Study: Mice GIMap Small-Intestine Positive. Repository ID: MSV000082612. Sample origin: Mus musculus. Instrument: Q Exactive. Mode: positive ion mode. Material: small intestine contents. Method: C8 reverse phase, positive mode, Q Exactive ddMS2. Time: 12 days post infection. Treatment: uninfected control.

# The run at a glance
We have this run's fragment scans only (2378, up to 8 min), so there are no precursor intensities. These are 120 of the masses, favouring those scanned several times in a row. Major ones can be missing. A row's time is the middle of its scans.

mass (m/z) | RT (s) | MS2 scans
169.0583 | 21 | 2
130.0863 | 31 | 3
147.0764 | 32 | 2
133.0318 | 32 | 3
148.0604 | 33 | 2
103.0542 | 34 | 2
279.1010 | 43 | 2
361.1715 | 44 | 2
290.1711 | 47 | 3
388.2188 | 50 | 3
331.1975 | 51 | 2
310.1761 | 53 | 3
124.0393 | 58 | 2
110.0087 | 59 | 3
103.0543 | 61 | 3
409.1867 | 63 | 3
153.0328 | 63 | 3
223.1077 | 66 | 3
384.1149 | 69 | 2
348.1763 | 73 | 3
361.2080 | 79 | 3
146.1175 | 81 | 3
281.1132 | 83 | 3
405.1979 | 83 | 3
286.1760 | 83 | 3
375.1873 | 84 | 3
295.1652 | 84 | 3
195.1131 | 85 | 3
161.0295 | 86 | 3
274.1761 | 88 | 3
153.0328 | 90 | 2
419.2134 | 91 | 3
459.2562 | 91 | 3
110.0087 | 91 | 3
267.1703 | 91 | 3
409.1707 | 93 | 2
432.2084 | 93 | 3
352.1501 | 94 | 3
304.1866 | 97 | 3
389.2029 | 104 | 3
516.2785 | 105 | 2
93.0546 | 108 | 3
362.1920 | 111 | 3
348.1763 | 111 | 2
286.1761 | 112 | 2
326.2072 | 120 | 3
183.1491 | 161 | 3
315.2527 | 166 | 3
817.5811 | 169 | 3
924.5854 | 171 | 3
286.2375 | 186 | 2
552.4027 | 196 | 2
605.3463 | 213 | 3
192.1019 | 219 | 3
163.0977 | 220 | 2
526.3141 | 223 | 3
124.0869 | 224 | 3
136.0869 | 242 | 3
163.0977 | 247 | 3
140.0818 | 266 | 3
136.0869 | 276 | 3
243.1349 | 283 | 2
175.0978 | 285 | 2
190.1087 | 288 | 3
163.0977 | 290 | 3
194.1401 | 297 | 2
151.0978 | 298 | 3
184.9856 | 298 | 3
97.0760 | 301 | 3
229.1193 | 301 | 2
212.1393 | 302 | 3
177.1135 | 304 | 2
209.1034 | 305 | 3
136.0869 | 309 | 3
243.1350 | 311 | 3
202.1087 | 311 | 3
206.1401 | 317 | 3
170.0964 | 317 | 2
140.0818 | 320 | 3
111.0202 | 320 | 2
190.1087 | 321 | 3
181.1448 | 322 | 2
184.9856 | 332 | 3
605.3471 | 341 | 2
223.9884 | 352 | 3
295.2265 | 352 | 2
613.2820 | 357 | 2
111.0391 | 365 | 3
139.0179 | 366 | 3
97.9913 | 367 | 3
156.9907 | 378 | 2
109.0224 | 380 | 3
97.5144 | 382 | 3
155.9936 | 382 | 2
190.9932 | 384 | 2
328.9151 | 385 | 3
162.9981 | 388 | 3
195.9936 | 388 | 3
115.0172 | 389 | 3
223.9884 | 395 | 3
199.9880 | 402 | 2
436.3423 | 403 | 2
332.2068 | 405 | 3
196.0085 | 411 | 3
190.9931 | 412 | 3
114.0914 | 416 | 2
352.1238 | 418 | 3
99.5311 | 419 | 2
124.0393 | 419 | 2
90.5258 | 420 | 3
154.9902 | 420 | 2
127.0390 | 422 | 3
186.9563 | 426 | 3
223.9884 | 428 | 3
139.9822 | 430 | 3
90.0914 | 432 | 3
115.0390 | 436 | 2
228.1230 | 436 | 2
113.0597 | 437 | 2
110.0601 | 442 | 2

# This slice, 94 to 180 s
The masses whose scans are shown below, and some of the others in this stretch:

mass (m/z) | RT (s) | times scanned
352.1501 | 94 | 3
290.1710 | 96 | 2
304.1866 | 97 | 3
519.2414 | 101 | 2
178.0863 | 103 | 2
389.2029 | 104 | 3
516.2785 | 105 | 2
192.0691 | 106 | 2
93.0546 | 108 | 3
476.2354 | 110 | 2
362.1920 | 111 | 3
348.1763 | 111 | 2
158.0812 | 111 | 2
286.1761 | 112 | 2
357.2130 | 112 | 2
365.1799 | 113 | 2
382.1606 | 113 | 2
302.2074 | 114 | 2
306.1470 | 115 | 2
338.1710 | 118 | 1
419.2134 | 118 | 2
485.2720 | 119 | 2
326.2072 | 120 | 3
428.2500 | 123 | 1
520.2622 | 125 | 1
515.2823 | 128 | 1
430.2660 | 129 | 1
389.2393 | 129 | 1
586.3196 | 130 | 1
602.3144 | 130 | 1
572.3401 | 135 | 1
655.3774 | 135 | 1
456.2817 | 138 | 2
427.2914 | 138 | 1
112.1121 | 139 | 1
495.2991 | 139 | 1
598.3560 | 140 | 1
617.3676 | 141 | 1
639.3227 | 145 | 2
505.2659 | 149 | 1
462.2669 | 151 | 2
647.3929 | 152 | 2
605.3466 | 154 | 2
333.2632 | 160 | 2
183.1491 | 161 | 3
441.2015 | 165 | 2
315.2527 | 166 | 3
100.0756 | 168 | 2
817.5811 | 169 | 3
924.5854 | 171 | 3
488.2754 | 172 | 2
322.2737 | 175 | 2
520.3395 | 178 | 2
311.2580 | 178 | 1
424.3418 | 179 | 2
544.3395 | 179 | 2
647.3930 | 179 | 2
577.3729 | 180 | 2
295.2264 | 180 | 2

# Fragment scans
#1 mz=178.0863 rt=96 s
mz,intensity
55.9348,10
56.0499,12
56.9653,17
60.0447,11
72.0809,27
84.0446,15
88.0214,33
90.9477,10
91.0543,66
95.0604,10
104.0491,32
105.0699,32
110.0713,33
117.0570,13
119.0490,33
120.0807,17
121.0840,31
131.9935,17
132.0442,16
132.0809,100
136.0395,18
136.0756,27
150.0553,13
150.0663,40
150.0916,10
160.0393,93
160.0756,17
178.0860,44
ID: Ion formula C10H12NO2+; adduct and structure open.
Fragment ions: m/z 178.0860 precursor; m/z 160.0756 C10H10NO+ loss of H2O; m/z 150.0916 C9H12NO+ loss of CO; m/z 150.0553 C8H8NO2+ loss of C2H4; m/z 136.0756 C8H10NO+ loss of C2H2O; m/z 136.0395 C7H6NO2+ loss of C3H6; m/z 132.0809 C9H10N+ loss of CH2O2; m/z 132.0442 C8H6NO+ loss of C2H6O; m/z 120.0807 C8H10N+ loss of C2H2O2; m/z 119.0490 C8H7O+ loss of C2H5NO; m/z 117.0570 C8H7N+•; m/z 105.0699 C8H9+ loss of C2H3NO2; m/z 104.0491 C7H6N+ loss of C3H6O2; m/z 91.0543 C7H7+ loss of C3H5NO2; m/z 84.0446 C4H6NO+ loss of C6H6O; m/z 60.0447 C2H6NO+ loss of C8H6O; m/z 56.0499 C3H6N+ loss of C7H6O2

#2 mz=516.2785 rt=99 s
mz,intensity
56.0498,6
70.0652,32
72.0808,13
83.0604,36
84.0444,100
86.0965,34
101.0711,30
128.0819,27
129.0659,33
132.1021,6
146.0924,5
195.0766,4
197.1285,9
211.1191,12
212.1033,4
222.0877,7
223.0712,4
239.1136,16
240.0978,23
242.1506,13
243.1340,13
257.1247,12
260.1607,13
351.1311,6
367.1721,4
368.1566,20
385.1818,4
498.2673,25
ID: Likely formula C21H37N7O8 ([M+H]+, ion C21H38N7O8+). Class: Polypeptides.
Structure candidates for C21H37N7O8 [M+H]+, most likely first: CC(C)CC(NC(=O)C(CCC(N)=O)NC(=O)C(CCC(N)=O)NC(=O)C(N)CCC(N)=O)C(=O)O (in silico) 0.07; CCC(C)C(NC(=O)C(CCC(N)=O)NC(=O)C(CCC(N)=O)NC(=O)C(N)CCC(N)=O)C(=O)O (in silico) 0.05; other 0.88
Fragment ions: m/z 498.2673 C21H36N7O7+ loss of H2O; m/z 368.1566 C15H22N5O6+ loss of C6H16N2O2; m/z 367.1721 C15H23N6O5+ loss of C6H15NO3; m/z 260.1607 C11H22N3O4+; m/z 257.1247 C10H17N4O4+; m/z 243.1340 C11H19N2O4+; m/z 242.1506 C11H20N3O3+; m/z 240.0978 C10H14N3O4+; m/z 239.1136 C10H15N4O3+; m/z 222.0877 C10H12N3O3+; m/z 212.1033 C9H14N3O3+; m/z 211.1191 C9H15N4O2+; m/z 197.1285 C10H17N2O2+; m/z 195.0766 C9H11N2O3+; m/z 146.0924 C5H12N3O2+; m/z 132.1021 C6H14NO2+; m/z 129.0659 C5H9N2O2+; m/z 128.0819 C5H10N3O+; m/z 101.0711 C4H9N2O+; m/z 86.0965 C5H12N+; m/z 84.0444 C4H6NO+; m/z 83.0604 C4H7N2+; m/z 72.0808 C4H10N+; m/z 70.0652 C4H8N+; m/z 56.0498 C3H6N+

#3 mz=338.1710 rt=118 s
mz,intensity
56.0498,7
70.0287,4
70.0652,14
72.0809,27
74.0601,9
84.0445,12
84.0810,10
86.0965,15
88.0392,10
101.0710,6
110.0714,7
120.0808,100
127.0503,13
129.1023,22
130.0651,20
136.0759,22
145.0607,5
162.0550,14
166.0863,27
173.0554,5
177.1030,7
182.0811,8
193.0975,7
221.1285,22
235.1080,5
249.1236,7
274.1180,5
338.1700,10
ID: Likely formula C16H23N3O5 ([M+H]+, ion C16H24N3O5+).
Fragment ions: m/z 338.1700 precursor; m/z 274.1180 C14H16N3O3+; m/z 249.1236 C13H17N2O3+ loss of C3H7NO2; m/z 235.1080 C12H15N2O3+ loss of C4H9NO2; m/z 221.1285 C12H17N2O2+ loss of C4H7NO3; m/z 193.0975 C10H13N2O2+ loss of C6H11NO3; m/z 182.0811 C9H12NO3+ loss of C7H12N2O2; m/z 177.1030 C10H13N2O+ loss of C6H11NO4; m/z 173.0554 C6H9N2O4+ loss of C10H15NO; m/z 166.0863 C9H12NO2+ loss of C7H12N2O3; m/z 162.0550 C9H8NO2+ loss of C7H16N2O3; m/z 145.0607 C5H9N2O3+ loss of C11H15NO2; m/z 136.0759 C8H10NO+; m/z 130.0651 C9H8N+; m/z 129.1023 C6H13N2O+; m/z 127.0503 C5H7N2O2+; m/z 120.0808 C8H10N+; m/z 110.0714 C5H8N3+; m/z 101.0710 C4H9N2O+; m/z 88.0392 C3H6NO2+; m/z 86.0965 C5H12N+; m/z 84.0810 C5H10N+; m/z 84.0445 C4H6NO+; m/z 74.0601 C3H8NO+; m/z 72.0809 C4H10N+; m/z 70.0652 C4H8N+; m/z 70.0287 C3H4NO+; m/z 56.0498 C3H6N+

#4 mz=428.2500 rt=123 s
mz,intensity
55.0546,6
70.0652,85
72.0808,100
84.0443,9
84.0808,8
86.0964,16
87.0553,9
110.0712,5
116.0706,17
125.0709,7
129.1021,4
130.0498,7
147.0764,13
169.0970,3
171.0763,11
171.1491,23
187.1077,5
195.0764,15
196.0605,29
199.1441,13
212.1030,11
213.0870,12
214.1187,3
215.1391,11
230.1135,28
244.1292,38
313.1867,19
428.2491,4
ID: Likely formula C19H33N5O6 ([M+H]+, ion C19H34N5O6+).
Structure candidates for C19H33N5O6 [M+H]+, most likely first: CC(C)C(N)C(=O)NC(C(=O)NC(CC(N)=O)C(=O)N1CCCC1C(=O)O)C(C)C (in silico) 0.19; other 0.81
Fragment ions: m/z 428.2491 precursor; m/z 313.1867 C14H25N4O4+ loss of C5H9NO2; m/z 244.1292 C10H18N3O4+ loss of C9H16N2O2; m/z 230.1135 C9H16N3O4+ loss of C10H18N2O2; m/z 215.1391 C10H19N2O3+; m/z 213.0870 C9H13N2O4+; m/z 212.1030 C9H14N3O3+; m/z 199.1441 C10H19N2O2+; m/z 196.0605 C9H10NO4+; m/z 195.0764 C9H11N2O3+; m/z 187.1077 C8H15N2O3+; m/z 171.1491 C9H19N2O+; m/z 171.0763 C7H11N2O3+; m/z 147.0764 C5H11N2O3+; m/z 130.0498 C5H8NO3+; m/z 129.1021 C6H13N2O+; m/z 125.0709 C6H9N2O+; m/z 116.0706 C5H10NO2+; m/z 110.0712 C5H8N3+; m/z 87.0553 C3H7N2O+; m/z 86.0964 C5H12N+; m/z 84.0808 C5H10N+; m/z 84.0443 C4H6NO+; m/z 72.0808 C4H10N+; m/z 70.0652 C4H8N+; m/z 55.0546 C4H7+

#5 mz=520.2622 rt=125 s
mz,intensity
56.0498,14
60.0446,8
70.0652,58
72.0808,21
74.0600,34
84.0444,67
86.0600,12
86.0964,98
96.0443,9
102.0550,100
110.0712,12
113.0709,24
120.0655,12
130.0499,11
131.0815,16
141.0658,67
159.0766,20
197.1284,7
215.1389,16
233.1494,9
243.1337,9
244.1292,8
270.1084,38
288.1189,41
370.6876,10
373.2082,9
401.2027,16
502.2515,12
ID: Likely formula C21H37N5O10 ([M+H]+, ion C21H38N5O10+).
Structure candidates for C21H37N5O10 [M+H]+, most likely first: CC(C)CC(NC(=O)C(CCC(=O)O)NC(=O)C(NC(=O)CN)C(C)O)C(=O)NC(C(=O)O)C(C)O (in silico) 0.14; other 0.86
Fragment ions: m/z 502.2515 C21H36N5O9+ loss of H2O; m/z 401.2027 C17H29N4O7+ loss of C4H9NO3; m/z 373.2082 C16H29N4O6+ loss of C5H9NO4; m/z 288.1189 C11H18N3O6+; m/z 270.1084 C11H16N3O5+; m/z 244.1292 C10H18N3O4+; m/z 243.1337 C11H19N2O4+; m/z 233.1494 C10H21N2O4+; m/z 215.1389 C10H19N2O3+; m/z 197.1284 C10H17N2O2+; m/z 159.0766 C6H11N2O3+; m/z 141.0658 C6H9N2O2+; m/z 131.0815 C5H11N2O2+; m/z 130.0499 C5H8NO3+; m/z 120.0655 C4H10NO3+; m/z 113.0709 C5H9N2O+; m/z 110.0712 C5H8N3+; m/z 102.0550 C4H8NO2+; m/z 96.0443 C5H6NO+; m/z 86.0964 C5H12N+; m/z 86.0600 C4H8NO+; m/z 84.0444 C4H6NO+; m/z 74.0600 C3H8NO+; m/z 72.0808 C4H10N+; m/z 70.0652 C4H8N+; m/z 60.0446 C2H6NO+; m/z 56.0498 C3H6N+

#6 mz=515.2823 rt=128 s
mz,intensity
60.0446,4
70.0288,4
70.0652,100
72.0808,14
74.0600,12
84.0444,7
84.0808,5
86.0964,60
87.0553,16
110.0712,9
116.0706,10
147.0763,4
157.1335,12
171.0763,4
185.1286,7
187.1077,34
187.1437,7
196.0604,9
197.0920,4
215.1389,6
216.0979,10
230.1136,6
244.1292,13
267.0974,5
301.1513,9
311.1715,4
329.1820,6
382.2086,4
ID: Likely formula C22H38N6O8 ([M+H]+, ion C22H39N6O8+). Class: Polypeptides.
Structure candidates for C22H38N6O8 [M+H]+, most likely first: CC(C)CC(N)C(=O)NC(C(=O)NC(CC(N)=O)C(=O)N1CCCC1C(=O)NC(C)C(=O)O)C(C)O (in silico) 0.16; other 0.84
Fragment ions: m/z 382.2086 C17H28N5O5+ loss of C5H11NO3; m/z 329.1820 C14H25N4O5+ loss of C8H14N2O3; m/z 311.1715 C14H23N4O4+; m/z 301.1513 C12H21N4O5+; m/z 267.0974 C12H15N2O5+; m/z 244.1292 C10H18N3O4+; m/z 230.1136 C9H16N3O4+; m/z 216.0979 C8H14N3O4+; m/z 215.1389 C10H19N2O3+; m/z 197.0920 C9H13N2O3+; m/z 196.0604 C9H10NO4+; m/z 187.1437 C9H19N2O2+; m/z 187.1077 C8H15N2O3+; m/z 185.1286 C9H17N2O2+; m/z 171.0763 C7H11N2O3+; m/z 157.1335 C8H17N2O+; m/z 147.0763 C5H11N2O3+; m/z 116.0706 C5H10NO2+; m/z 110.0712 C5H8N3+; m/z 87.0553 C3H7N2O+; m/z 86.0964 C5H12N+; m/z 84.0808 C5H10N+; m/z 84.0444 C4H6NO+; m/z 74.0600 C3H8NO+; m/z 72.0808 C4H10N+; m/z 70.0652 C4H8N+; m/z 70.0288 C3H4NO+; m/z 60.0446 C2H6NO+

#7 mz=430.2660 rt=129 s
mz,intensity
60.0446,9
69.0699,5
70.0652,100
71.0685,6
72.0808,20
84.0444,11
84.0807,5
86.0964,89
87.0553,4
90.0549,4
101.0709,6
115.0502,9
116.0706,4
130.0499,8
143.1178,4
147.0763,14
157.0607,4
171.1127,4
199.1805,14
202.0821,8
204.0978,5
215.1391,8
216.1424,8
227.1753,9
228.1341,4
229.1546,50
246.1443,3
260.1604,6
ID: Likely formula C19H35N5O6 ([M+H]+, ion C19H36N5O6+). Class: Polypeptides.
Fragment ions: m/z 260.1604 C11H22N3O4+ loss of C8H14N2O2; m/z 229.1546 C11H21N2O3+; m/z 227.1753 C12H23N2O2+; m/z 215.1391 C10H19N2O3+; m/z 204.0978 C7H14N3O4+; m/z 202.0821 C7H12N3O4+; m/z 199.1805 C11H23N2O+; m/z 171.1127 C8H15N2O2+; m/z 157.0607 C6H9N2O3+; m/z 147.0763 C5H11N2O3+; m/z 143.1178 C7H15N2O+; m/z 130.0499 C5H8NO3+; m/z 115.0502 C4H7N2O2+; m/z 101.0709 C4H9N2O+; m/z 87.0553 C3H7N2O+; m/z 86.0964 C5H12N+; m/z 84.0807 C5H10N+; m/z 84.0444 C4H6NO+; m/z 72.0808 C4H10N+; m/z 70.0652 C4H8N+; m/z 69.0699 C5H9+; m/z 60.0446 C2H6NO+

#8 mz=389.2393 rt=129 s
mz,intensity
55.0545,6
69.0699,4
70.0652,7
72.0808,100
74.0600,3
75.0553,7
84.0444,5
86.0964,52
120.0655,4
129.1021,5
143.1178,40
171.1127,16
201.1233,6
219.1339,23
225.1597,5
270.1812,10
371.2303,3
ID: Likely formula C17H32N4O6 ([M+H]+, ion C17H33N4O6+). Class: Polypeptides.
Structure candidates for C17H32N4O6 [M+H]+, most likely first: CCC(C)C(NC(=O)CN)C(=O)NC(C(=O)NC(C(=O)O)C(C)O)C(C)C (in silico) 0.13; other 0.87
Fragment ions: m/z 270.1812 C13H24N3O3+ loss of C4H9NO3; m/z 225.1597 C12H21N2O2+ loss of C5H12N2O4; m/z 219.1339 C9H19N2O4+ loss of C8H14N2O2; m/z 201.1233 C9H17N2O3+ loss of C8H16N2O3; m/z 171.1127 C8H15N2O2+; m/z 143.1178 C7H15N2O+; m/z 129.1021 C6H13N2O+; m/z 120.0655 C4H10NO3+; m/z 86.0964 C5H12N+; m/z 84.0444 C4H6NO+; m/z 75.0553 C2H7N2O+; m/z 72.0808 C4H10N+; m/z 70.0652 C4H8N+; m/z 55.0545 C4H7+

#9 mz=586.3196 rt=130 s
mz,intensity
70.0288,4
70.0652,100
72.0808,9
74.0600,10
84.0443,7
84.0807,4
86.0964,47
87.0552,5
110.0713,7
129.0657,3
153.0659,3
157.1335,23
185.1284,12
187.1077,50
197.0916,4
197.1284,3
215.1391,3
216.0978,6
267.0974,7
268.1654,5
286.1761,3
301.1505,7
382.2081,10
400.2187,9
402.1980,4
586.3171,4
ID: Likely formula C25H43N7O9 ([M+H]+, ion C25H44N7O9+).
Fragment ions: m/z 586.3171 precursor; m/z 400.2187 C17H30N5O6+ loss of C8H14N2O3; m/z 301.1505 C12H21N4O5+; m/z 268.1654 C13H22N3O3+; m/z 267.0974 C12H15N2O5+; m/z 216.0978 C8H14N3O4+; m/z 197.0916 C9H13N2O3+; m/z 187.1077 C8H15N2O3+; m/z 185.1284 C9H17N2O2+; m/z 157.1335 C8H17N2O+; m/z 110.0713 C5H8N3+; m/z 87.0552 C3H7N2O+; m/z 86.0964 C5H12N+; m/z 84.0443 C4H6NO+; m/z 74.0600 C3H8NO+; m/z 72.0808 C4H10N+; m/z 70.0652 C4H8N+; m/z 70.0288 C3H4NO+

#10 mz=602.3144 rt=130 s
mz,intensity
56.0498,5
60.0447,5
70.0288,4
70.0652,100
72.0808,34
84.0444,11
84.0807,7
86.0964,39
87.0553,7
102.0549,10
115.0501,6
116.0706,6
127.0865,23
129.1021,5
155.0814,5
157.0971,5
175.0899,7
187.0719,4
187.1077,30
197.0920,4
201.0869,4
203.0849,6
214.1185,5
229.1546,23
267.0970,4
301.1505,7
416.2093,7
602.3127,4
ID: Likely formula C25H43N7O10 ([M+H]+, ion C25H44N7O10+).
Fragment ions: m/z 602.3127 precursor; m/z 416.2093 C12H30N7O9+ loss of C13H14O; m/z 301.1505 C12H21N4O5+; m/z 267.0970 C12H15N2O5+; m/z 229.1546 C11H21N2O3+; m/z 214.1185 C9H16N3O3+; m/z 203.0849 C16H11+; m/z 201.0869 C8H13N2O4+; m/z 187.1077 C8H15N2O3+; m/z 157.0971 C7H13N2O2+; m/z 155.0814 C7H11N2O2+; m/z 129.1021 C6H13N2O+; m/z 127.0865 C6H11N2O+; m/z 116.0706 C5H10NO2+; m/z 115.0501 C4H7N2O2+; m/z 102.0549 C4H8NO2+; m/z 87.0553 C3H7N2O+; m/z 86.0964 C5H12N+; m/z 84.0807 C5H10N+; m/z 84.0444 C4H6NO+; m/z 72.0808 C4H10N+; m/z 70.0652 C4H8N+; m/z 60.0447 C2H6NO+; m/z 56.0498 C3H6N+

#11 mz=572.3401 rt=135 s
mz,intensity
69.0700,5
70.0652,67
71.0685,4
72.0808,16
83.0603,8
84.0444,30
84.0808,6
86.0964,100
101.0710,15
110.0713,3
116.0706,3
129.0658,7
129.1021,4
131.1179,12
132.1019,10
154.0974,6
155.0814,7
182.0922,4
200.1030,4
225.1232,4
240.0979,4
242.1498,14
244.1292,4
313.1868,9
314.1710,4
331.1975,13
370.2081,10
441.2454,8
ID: Likely formula C25H45N7O8 ([M+H]+, ion C25H46N7O8+).
Fragment ions: m/z 441.2454 C19H33N6O6+ loss of C6H13NO2; m/z 370.2081 C16H28N5O5+; m/z 331.1975 C14H27N4O5+; m/z 242.1498 C11H20N3O3+; m/z 225.1232 C11H17N2O3+; m/z 200.1030 C8H14N3O3+; m/z 182.0922 C8H12N3O2+; m/z 155.0814 C7H11N2O2+; m/z 154.0974 C7H12N3O+; m/z 132.1019 C6H14NO2+; m/z 131.1179 C6H15N2O+; m/z 129.1021 C6H13N2O+; m/z 129.0658 C5H9N2O2+; m/z 101.0710 C4H9N2O+; m/z 86.0964 C5H12N+; m/z 84.0808 C5H10N+; m/z 84.0444 C4H6NO+; m/z 83.0603 C4H7N2+; m/z 72.0808 C4H10N+; m/z 70.0652 C4H8N+; m/z 69.0700 C5H9+

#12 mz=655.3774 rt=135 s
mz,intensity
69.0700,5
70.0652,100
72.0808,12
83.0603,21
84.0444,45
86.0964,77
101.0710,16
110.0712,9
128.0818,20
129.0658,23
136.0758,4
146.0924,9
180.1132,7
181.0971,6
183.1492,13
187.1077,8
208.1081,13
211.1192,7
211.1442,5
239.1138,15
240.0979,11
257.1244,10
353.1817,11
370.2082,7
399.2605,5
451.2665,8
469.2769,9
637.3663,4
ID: Likely formula C29H50N8O9 ([M+H]+, ion C29H51N8O9+). This scan alone may not settle the call.
Fragment ions: m/z 469.2769 C21H37N6O6+ loss of C8H14N2O3; m/z 257.1244 C10H17N4O4+; m/z 240.0979 C10H14N3O4+; m/z 239.1138 C10H15N4O3+; m/z 211.1442 C11H19N2O2+; m/z 211.1192 C9H15N4O2+; m/z 208.1081 C10H14N3O2+; m/z 187.1077 C8H15N2O3+; m/z 183.1492 C10H19N2O+; m/z 181.0971 C9H13N2O2+; m/z 180.1132 C9H14N3O+; m/z 146.0924 C5H12N3O2+; m/z 136.0758 C8H10NO+; m/z 129.0658 C5H9N2O2+; m/z 128.0818 C5H10N3O+; m/z 110.0712 C5H8N3+; m/z 101.0710 C4H9N2O+; m/z 86.0964 C5H12N+; m/z 84.0444 C4H6NO+; m/z 83.0603 C4H7N2+; m/z 72.0808 C4H10N+; m/z 70.0652 C4H8N+; m/z 69.0700 C5H9+

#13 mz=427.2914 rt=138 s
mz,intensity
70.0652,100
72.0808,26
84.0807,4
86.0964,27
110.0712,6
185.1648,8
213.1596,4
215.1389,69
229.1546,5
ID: Likely formula C21H38N4O5 ([M+H]+, ion C21H39N4O5+). Class: Polypeptides.
Structure candidates for C21H38N4O5 [M+H]+, most likely first: CC(C)CC(NC(=O)C(N)C(C)C)C(=O)N1CCCC1C(=O)NC(C(=O)O)C(C)C 0.15; CCC(C)C(NC(=O)C(N)C(C)C)C(=O)N1CCCC1C(=O)NC(C(=O)O)C(C)C (in silico) 0.07; other 0.78
Fragment ions: m/z 229.1546 C11H21N2O3+ loss of C10H18N2O2; m/z 215.1389 C10H19N2O3+; m/z 185.1648 C10H21N2O+; m/z 110.0712 C5H8N3+; m/z 86.0964 C5H12N+; m/z 72.0808 C4H10N+; m/z 70.0652 C4H8N+

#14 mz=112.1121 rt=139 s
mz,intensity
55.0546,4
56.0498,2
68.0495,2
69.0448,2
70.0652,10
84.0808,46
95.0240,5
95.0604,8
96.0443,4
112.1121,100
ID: Ion formula C7H14N+; adduct and structure open.
Fragment ions: m/z 112.1121 precursor; m/z 84.0808 C5H10N+ loss of C2H4; m/z 70.0652 C4H8N+ loss of C3H6; m/z 55.0546 C4H7+ loss of C3H7N

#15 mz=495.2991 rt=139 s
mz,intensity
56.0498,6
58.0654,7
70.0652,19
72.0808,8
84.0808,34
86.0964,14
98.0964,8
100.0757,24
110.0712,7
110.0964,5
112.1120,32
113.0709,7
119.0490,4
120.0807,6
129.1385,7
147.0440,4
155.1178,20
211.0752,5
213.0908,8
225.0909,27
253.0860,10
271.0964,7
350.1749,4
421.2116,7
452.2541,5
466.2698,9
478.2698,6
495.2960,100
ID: Likely formula C28H38N4O4 ([M+H]+, ion C28H39N4O4+).
Structure candidates for C28H38N4O4 [M+H]+, most likely first: O=C1CC2NCCCNCCCCN(CCCN1)C(=O)CCc1ccc(O)c(c1)Oc1ccc2cc1 (in silico) 0.17; O=C1CC2NCCCNCCCCN(CCCN1)C(=O)C(Cc1ccc(O)cc1)c1cc2ccc1O (in silico) 0.03; other 0.80
Fragment ions: m/z 495.2960 precursor; m/z 478.2698 C28H36N3O4+ loss of NH3; m/z 466.2698 C27H36N3O4+ loss of CH3N; m/z 452.2541 C26H34N3O4+ loss of C2H5N; m/z 421.2116 C25H29N2O4+ loss of C3H10N2; m/z 350.1749 C22H24NO3+ loss of C6H15N3O; m/z 271.0964 C16H15O4+; m/z 253.0860 C16H13O3+; m/z 225.0909 C15H13O2+; m/z 213.0908 C14H13O2+; m/z 211.0752 C14H11O2+; m/z 155.1178 C8H15N2O+; m/z 147.0440 C9H7O2+; m/z 129.1385 C7H17N2+; m/z 120.0807 C8H10N+; m/z 119.0490 C8H7O+; m/z 113.0709 C5H9N2O+; m/z 112.1120 C7H14N+; m/z 110.0964 C7H12N+; m/z 110.0712 C5H8N3+; m/z 100.0757 C5H10NO+; m/z 98.0964 C6H12N+; m/z 86.0964 C5H12N+; m/z 84.0808 C5H10N+; m/z 72.0808 C4H10N+; m/z 70.0652 C4H8N+; m/z 58.0654 C3H8N+; m/z 56.0498 C3H6N+

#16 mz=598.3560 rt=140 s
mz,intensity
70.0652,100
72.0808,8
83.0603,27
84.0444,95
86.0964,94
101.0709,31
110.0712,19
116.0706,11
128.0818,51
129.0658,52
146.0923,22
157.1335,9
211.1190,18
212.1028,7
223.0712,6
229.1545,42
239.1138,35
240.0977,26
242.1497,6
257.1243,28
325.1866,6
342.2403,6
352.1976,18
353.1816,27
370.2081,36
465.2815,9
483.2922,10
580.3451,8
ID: Likely formula C27H47N7O8 ([M+H]+, ion C27H48N7O8+).
Structure candidates for C27H47N7O8 [M+H]+, most likely first: CC(C)CC(NC(=O)C(CCC(N)=O)NC(=O)C(N)CCC(N)=O)C(=O)NC(CC(C)C)C(=O)N1CCCC1C(=O)O (in silico) 0.07; CCC(C)C(NC(=O)C(CCC(N)=O)NC(=O)C(N)CCC(N)=O)C(=O)NC(CC(C)C)C(=O)N1CCCC1C(=O)O (in silico) 0.07; other 0.86
Fragment ions: m/z 580.3451 C27H46N7O7+ loss of H2O; m/z 483.2922 C22H39N6O6+ loss of C5H9NO2; m/z 465.2815 C22H37N6O5+ loss of C5H11NO3; m/z 370.2081 C16H28N5O5+; m/z 353.1816 C16H25N4O5+; m/z 342.2403 C18H28N7+; m/z 257.1243 C10H17N4O4+; m/z 242.1497 C11H20N3O3+; m/z 240.0977 C10H14N3O4+; m/z 239.1138 C10H15N4O3+; m/z 229.1545 C11H21N2O3+; m/z 223.0712 C10H11N2O4+; m/z 212.1028 C9H14N3O3+; m/z 211.1190 C9H15N4O2+; m/z 157.1335 C8H17N2O+; m/z 146.0923 C5H12N3O2+; m/z 129.0658 C5H9N2O2+; m/z 128.0818 C5H10N3O+; m/z 116.0706 C5H10NO2+; m/z 110.0712 C5H8N3+; m/z 101.0709 C4H9N2O+; m/z 86.0964 C5H12N+; m/z 84.0444 C4H6NO+; m/z 83.0603 C4H7N2+; m/z 72.0808 C4H10N+; m/z 70.0652 C4H8N+

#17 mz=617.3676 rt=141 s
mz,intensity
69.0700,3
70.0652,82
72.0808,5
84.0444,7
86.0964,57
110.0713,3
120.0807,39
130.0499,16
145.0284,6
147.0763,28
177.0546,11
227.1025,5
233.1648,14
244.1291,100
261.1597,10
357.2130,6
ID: Likely formula C31H48N6O7 ([M+H]+, ion C31H49N6O7+).
Fragment ions: m/z 357.2130 C16H29N4O5+; m/z 261.1597 C15H21N2O2+; m/z 244.1291 C10H18N3O4+; m/z 233.1648 C14H21N2O+; m/z 227.1025 C10H15N2O4+; m/z 177.0546 C10H9O3+; m/z 147.0763 C5H11N2O3+; m/z 145.0284 C9H5O2+; m/z 130.0499 C5H8NO3+; m/z 120.0807 C8H10N+; m/z 86.0964 C5H12N+; m/z 84.0444 C4H6NO+; m/z 72.0808 C4H10N+; m/z 70.0652 C4H8N+

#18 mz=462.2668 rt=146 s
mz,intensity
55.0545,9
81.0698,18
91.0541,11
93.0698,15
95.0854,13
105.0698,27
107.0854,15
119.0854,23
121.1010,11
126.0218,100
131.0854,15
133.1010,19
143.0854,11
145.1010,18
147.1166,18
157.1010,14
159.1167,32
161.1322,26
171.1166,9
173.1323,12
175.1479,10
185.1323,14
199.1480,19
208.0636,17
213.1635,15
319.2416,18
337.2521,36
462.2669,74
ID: Ion formula probably C26H40NO4S+. Possibly formed in the source.
Fragment ions: m/z 462.2669 precursor; m/z 337.2521 C24H33O+ loss of C2H7NO3S; m/z 319.2416 C24H31+; m/z 213.1635 C16H21+; m/z 208.0636 C7H14NO4S+; m/z 199.1480 C15H19+; m/z 185.1323 C14H17+; m/z 175.1479 C13H19+; m/z 173.1323 C13H17+; m/z 171.1166 C13H15+; m/z 161.1322 C12H17+; m/z 159.1167 C12H15+; m/z 157.1010 C12H13+; m/z 147.1166 C11H15+; m/z 145.1010 C11H13+; m/z 143.0854 C11H11+; m/z 133.1010 C10H13+; m/z 131.0854 C10H11+; m/z 126.0218 C2H8NO3S+; m/z 121.1010 C9H13+; m/z 119.0854 C9H11+; m/z 107.0854 C8H11+; m/z 105.0698 C8H9+; m/z 95.0854 C7H11+; m/z 93.0698 C7H9+; m/z 91.0541 C7H7+; m/z 81.0698 C6H9+; m/z 55.0545 C4H7+

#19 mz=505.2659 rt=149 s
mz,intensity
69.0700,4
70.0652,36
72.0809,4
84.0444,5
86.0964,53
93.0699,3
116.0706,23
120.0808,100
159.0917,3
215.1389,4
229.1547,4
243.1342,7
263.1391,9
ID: Ion formula C25H37N4O7+; adduct and structure open.
Fragment ions: m/z 263.1391 C14H19N2O3+; m/z 243.1342 C11H19N2O4+; m/z 229.1547 C11H21N2O3+; m/z 120.0808 C8H10N+; m/z 116.0706 C5H10NO2+; m/z 86.0964 C5H12N+; m/z 84.0444 C4H6NO+; m/z 70.0652 C4H8N+

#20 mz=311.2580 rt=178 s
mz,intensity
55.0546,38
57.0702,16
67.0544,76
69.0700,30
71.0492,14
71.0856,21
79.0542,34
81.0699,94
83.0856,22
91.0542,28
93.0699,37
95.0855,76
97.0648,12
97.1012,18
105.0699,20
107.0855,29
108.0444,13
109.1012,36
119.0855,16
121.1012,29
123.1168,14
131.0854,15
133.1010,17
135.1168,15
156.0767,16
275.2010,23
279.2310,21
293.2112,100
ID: Ion formula C19H35O3+; adduct and structure open.
Fragment ions: m/z 279.2310 C18H31O2+ loss of CH4O; m/z 135.1168 C10H15+ loss of C9H20O3; m/z 133.1010 C10H13+; m/z 131.0854 C10H11+; m/z 123.1168 C9H15+ loss of C10H20O3; m/z 121.1012 C9H13+ loss of C10H22O3; m/z 119.0855 C9H11+; m/z 109.1012 C8H13+; m/z 107.0855 C8H11+; m/z 105.0699 C8H9+; m/z 97.1012 C7H13+; m/z 97.0648 C6H9O+; m/z 95.0855 C7H11+; m/z 93.0699 C7H9+; m/z 91.0542 C7H7+; m/z 83.0856 C6H11+; m/z 81.0699 C6H9+; m/z 79.0542 C6H7+; m/z 71.0856 C5H11+; m/z 71.0492 C4H7O+; m/z 69.0700 C5H9+; m/z 67.0544 C5H7+; m/z 57.0702 C4H9+; m/z 55.0546 C4H7+

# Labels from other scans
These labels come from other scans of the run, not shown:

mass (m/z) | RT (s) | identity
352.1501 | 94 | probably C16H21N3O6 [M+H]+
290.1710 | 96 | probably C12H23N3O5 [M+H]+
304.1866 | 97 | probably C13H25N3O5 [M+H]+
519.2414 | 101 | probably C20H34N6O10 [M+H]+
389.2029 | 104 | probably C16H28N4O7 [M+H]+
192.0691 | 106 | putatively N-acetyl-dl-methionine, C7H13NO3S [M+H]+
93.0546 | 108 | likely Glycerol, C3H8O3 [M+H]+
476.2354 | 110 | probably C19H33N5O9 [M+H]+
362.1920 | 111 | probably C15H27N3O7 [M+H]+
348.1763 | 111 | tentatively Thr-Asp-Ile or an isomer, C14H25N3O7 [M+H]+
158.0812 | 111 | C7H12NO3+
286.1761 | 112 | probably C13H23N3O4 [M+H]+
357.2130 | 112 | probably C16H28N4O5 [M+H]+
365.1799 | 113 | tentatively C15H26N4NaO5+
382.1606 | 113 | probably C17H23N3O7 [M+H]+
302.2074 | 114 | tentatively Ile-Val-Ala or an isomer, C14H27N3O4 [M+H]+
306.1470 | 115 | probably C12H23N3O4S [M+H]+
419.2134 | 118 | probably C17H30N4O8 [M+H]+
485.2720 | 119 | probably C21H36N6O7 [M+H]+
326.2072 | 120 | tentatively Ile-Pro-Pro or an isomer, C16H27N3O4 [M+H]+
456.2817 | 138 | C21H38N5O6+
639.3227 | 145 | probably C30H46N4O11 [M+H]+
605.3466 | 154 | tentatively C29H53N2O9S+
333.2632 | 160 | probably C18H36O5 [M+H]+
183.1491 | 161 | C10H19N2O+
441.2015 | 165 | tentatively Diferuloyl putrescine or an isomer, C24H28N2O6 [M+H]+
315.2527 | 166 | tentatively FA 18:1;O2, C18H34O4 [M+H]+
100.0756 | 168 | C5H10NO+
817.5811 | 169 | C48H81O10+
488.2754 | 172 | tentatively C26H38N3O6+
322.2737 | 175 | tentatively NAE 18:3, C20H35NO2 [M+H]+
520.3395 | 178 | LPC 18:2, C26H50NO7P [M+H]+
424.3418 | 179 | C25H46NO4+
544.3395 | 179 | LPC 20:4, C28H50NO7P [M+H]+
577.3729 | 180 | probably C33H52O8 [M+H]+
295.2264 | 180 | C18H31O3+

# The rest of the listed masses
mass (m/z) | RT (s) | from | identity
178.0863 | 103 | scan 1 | C10H12NO2+
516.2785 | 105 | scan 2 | probably C21H37N7O8 [M+H]+
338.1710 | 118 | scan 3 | probably C16H23N3O5 [M+H]+
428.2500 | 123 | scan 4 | probably C19H33N5O6 [M+H]+
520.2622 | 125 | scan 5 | probably C21H37N5O10 [M+H]+
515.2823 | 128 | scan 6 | probably C22H38N6O8 [M+H]+
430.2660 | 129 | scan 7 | probably C19H35N5O6 [M+H]+
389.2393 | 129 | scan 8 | probably C17H32N4O6 [M+H]+
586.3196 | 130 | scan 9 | probably C25H43N7O9 [M+H]+
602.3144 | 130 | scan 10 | probably C25H43N7O10 [M+H]+
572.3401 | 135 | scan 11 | probably C25H45N7O8 [M+H]+
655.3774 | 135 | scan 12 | probably C29H50N8O9 [M+H]+
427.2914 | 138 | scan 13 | probably C21H38N4O5 [M+H]+
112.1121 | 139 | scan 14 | C7H14N+
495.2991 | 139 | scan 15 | probably C28H38N4O4 [M+H]+
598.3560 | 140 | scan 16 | probably C27H47N7O8 [M+H]+
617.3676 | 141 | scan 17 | probably C31H48N6O7 [M+H]+
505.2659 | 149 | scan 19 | C25H37N4O7+
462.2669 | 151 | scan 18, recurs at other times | tentatively C26H40NO4S+ (perhaps background, or a peak's tail)
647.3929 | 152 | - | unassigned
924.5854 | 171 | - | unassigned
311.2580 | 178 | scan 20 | C19H35O3+
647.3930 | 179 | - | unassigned